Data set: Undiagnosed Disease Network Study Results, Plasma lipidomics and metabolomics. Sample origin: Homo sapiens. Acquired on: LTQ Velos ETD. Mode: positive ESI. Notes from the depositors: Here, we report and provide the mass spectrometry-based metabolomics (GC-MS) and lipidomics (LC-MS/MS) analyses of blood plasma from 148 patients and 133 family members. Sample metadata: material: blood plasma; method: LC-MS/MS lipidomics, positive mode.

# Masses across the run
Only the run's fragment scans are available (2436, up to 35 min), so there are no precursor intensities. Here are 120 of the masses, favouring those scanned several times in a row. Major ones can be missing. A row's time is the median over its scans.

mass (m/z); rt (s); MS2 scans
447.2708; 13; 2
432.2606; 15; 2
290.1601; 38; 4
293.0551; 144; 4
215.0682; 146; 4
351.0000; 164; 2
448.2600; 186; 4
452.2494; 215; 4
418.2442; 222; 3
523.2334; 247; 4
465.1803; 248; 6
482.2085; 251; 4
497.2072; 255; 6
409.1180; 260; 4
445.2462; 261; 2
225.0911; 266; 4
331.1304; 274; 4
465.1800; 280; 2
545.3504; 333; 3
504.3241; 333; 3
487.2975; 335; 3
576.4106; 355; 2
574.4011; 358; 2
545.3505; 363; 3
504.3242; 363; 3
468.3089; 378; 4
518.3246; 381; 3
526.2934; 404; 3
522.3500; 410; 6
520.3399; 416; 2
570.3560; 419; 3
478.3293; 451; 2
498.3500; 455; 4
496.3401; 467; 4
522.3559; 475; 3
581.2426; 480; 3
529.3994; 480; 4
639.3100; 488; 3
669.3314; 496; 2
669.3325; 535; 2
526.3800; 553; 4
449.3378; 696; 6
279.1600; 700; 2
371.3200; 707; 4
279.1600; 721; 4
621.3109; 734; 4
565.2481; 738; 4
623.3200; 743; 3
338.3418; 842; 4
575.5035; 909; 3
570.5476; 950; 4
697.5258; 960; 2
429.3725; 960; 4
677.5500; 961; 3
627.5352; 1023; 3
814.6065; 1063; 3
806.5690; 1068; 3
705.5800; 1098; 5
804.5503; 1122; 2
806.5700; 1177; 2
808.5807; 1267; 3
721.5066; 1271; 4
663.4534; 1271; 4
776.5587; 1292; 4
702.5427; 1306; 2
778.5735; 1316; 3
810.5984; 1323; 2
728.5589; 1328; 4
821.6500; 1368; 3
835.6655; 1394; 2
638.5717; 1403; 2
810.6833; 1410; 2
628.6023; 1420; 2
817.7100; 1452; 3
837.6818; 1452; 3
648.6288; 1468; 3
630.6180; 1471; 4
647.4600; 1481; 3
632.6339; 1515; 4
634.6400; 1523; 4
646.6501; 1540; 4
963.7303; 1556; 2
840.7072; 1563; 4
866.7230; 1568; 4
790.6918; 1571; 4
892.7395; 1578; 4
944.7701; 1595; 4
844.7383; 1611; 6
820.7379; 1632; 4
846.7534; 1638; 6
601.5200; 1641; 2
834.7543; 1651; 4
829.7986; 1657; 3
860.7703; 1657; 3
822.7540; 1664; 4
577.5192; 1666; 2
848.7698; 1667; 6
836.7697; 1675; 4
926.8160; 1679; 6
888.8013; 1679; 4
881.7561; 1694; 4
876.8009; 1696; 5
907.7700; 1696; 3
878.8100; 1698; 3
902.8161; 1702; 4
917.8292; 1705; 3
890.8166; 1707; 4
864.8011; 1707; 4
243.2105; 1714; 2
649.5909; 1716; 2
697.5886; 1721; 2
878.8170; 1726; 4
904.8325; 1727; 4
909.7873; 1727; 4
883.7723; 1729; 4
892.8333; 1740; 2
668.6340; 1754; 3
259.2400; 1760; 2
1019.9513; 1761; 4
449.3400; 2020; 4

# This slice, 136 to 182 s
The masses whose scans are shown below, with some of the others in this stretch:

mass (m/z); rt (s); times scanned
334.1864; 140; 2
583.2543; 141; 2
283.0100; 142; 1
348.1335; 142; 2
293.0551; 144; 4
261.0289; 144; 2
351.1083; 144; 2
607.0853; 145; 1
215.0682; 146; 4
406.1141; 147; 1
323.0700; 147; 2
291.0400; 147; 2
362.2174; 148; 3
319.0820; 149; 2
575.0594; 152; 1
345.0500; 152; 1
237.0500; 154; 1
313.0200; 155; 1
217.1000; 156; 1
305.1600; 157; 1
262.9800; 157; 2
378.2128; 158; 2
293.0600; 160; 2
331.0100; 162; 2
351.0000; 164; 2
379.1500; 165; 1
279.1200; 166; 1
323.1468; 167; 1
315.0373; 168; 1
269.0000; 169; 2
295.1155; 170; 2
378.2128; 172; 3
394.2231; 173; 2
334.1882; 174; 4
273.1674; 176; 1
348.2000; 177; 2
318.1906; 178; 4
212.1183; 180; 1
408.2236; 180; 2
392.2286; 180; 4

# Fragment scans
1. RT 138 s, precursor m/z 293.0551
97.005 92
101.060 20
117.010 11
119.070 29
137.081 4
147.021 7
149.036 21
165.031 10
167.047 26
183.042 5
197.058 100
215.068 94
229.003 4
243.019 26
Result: Reads as inorganic or metal-containing ion. A better scan would help confirm this.

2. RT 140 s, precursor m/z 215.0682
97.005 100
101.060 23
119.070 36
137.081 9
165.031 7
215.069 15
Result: Best ion formula, uncertain: C6H16O6P+. Likely class: Organic phosphonic acids and derivatives.
Peak assignments: 97.005 CH6O3P+ | 101.060 C5H9O2+ | 119.070 C5H11O3+ loss of CH5O3P | 165.031 C5H10O4P+ | 215.069 C6H16O6P+ (precursor)

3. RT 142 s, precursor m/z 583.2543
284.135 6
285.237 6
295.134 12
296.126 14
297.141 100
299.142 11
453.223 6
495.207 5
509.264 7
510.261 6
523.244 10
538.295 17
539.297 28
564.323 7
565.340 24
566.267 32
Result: Ion formula C33H35N4O6+; adduct and structure open. A better scan would help confirm this.

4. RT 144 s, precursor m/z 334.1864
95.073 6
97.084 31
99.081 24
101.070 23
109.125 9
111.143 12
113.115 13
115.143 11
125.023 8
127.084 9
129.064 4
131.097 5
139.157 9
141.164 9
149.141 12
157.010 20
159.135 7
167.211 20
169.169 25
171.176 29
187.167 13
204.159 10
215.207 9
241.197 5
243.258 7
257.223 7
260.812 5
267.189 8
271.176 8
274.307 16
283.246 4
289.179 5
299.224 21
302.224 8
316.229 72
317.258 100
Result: Low-mass fragments fit 149.141 C5H17N4O+, 141.164 C10H21+, 99.081 C6H11O+.

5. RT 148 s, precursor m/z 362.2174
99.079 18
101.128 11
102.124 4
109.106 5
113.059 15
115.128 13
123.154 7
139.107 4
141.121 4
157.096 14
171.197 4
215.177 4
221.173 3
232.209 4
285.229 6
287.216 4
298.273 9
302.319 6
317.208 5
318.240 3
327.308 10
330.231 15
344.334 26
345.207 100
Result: Ion formula C17H32NO7+; adduct and structure open. A better scan would help confirm this.

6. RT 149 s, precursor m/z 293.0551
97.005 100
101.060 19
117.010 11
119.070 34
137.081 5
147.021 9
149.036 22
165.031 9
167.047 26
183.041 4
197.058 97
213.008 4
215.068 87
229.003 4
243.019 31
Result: Reads as inorganic or metal-containing ion. A better scan would help confirm this.

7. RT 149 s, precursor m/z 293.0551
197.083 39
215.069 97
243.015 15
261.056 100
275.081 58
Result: Reads as inorganic or metal-containing ion. A better scan would help confirm this.

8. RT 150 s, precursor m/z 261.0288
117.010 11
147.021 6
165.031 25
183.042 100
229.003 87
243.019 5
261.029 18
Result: Reads as metal adduct ion.

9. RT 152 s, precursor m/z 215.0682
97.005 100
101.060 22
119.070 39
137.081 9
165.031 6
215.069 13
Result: Best ion formula, uncertain: C6H16O6P+. Likely class: Organic phosphonic acids and derivatives.
Peak assignments: 97.005 CH6O3P+ | 101.060 C5H9O2+ | 119.070 C5H11O3+ loss of CH5O3P | 165.031 C5H10O4P+ | 215.069 C6H16O6P+ (precursor)

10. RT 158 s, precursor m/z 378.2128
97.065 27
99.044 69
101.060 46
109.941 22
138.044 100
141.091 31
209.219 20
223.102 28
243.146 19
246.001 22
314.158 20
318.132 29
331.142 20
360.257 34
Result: Best ion formula, uncertain: C17H32NO8+. Another ion of the same compound would help confirm this.

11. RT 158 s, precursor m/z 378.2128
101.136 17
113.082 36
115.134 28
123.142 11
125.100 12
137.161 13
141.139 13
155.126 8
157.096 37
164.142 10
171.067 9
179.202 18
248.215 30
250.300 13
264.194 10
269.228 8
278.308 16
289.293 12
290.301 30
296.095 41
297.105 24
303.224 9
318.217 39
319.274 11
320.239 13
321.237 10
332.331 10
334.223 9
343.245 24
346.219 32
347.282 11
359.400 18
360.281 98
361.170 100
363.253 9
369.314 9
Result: Best ion formula, uncertain: C17H32NO8+. Another ion of the same compound would help confirm this.

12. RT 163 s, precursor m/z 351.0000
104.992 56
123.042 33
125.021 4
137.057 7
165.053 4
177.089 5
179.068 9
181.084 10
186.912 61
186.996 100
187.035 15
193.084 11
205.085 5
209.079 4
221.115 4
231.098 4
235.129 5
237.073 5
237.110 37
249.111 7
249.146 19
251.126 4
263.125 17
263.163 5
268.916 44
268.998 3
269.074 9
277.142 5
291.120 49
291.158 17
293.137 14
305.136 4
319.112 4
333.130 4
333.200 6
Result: Probably not a sample metabolite as such: salt cluster ion, C8H12O8Na5+. A better scan would help confirm this.

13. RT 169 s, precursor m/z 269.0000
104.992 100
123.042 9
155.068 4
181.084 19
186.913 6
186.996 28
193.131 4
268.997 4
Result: Probably not a sample metabolite as such: salt cluster ion, C6H9O6Na4+. A better scan would help confirm this.

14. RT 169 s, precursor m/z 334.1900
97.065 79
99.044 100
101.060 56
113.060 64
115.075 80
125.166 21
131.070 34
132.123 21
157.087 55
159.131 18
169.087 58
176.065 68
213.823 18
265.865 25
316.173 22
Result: Low-mass fragments fit 169.087 C9H13O3+, 157.087 C8H13O3+, 113.060 C6H9O2+.

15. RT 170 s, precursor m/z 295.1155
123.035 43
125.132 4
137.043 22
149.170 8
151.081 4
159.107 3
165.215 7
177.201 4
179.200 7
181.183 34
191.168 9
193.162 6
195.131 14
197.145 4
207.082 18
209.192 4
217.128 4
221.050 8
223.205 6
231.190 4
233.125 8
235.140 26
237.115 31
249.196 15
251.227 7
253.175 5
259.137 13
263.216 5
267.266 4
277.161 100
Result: Best ion formula, uncertain: C13H20NaO6+. Another ion of the same compound would help confirm this.

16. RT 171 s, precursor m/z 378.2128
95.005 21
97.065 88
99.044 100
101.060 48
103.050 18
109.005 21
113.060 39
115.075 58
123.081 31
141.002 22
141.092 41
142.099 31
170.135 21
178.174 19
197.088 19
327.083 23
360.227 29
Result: Low-mass fragments fit 141.092 C8H13O2+, 103.050 C3H7N2O2+.

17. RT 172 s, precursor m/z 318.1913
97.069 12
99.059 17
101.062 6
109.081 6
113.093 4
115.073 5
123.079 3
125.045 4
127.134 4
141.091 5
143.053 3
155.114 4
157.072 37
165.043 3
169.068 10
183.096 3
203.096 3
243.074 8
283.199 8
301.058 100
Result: Ion formula C15H28NO6+; adduct and structure open. A better scan would help confirm this. Some main peaks are unassigned, so the spectrum may be mixed.

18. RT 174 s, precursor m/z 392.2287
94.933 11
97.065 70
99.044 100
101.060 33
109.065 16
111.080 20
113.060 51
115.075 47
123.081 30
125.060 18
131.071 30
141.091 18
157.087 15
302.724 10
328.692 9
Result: Best ion formula, uncertain: C18H34NO8+.
Peak assignments: 97.065 C6H9O+ | 99.044 C5H7O2+ | 101.060 C5H9O2+ | 109.065 C7H9O+ | 111.080 C7H11O+ | 113.060 C6H9O2+ | 115.075 C6H11O2+ | 123.081 C8H11O+ | 125.060 C7H9O2+ | 131.071 C6H11O3+ | 141.091 C8H13O2+ | 157.087 C8H13O3+

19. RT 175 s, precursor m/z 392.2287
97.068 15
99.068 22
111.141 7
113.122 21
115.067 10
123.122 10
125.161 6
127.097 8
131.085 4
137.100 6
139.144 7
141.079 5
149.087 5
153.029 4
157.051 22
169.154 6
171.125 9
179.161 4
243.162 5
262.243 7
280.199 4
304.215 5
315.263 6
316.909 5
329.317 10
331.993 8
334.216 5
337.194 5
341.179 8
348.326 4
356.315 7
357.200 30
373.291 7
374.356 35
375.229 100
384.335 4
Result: Best ion formula, uncertain: C19H30N5O4+. A better scan would help confirm this.

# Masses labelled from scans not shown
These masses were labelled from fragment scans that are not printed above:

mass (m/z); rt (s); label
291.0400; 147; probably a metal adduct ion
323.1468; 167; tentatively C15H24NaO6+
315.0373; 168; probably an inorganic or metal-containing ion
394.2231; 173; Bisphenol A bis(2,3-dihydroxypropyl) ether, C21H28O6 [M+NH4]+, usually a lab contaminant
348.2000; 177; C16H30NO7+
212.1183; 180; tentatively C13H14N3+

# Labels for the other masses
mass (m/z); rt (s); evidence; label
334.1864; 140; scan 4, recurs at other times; unknown (perhaps background, or a peak's tail)
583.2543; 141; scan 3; probably C33H35N4O6+
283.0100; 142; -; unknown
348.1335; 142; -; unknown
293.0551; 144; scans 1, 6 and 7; probably an inorganic or metal-containing ion
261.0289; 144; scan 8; probably a metal adduct ion
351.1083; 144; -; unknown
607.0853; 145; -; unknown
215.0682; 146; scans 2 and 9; tentatively C6H16O6P+
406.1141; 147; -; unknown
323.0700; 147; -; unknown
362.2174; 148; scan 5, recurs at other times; probably C17H32NO7+ (perhaps background, or a peak's tail)
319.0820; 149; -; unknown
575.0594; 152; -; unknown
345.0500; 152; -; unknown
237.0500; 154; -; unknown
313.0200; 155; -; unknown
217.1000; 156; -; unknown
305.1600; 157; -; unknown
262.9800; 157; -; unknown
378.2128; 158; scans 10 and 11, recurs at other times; tentatively C17H32NO8+ (perhaps background, or a peak's tail)
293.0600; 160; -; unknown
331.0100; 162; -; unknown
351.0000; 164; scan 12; probably a salt cluster ion
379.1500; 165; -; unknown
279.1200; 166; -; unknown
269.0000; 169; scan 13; probably a salt cluster ion
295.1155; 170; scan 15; tentatively C13H20NaO6+
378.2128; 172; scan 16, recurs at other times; unknown (perhaps background, or a peak's tail)
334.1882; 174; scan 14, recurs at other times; unknown (perhaps background, or a peak's tail)
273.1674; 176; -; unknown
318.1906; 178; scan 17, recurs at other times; probably C15H28NO6+ (the spectrum may be mixed) (perhaps background, or a peak's tail)
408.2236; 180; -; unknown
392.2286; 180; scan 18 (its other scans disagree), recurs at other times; tentatively C18H34NO8+ (perhaps background, or a peak's tail)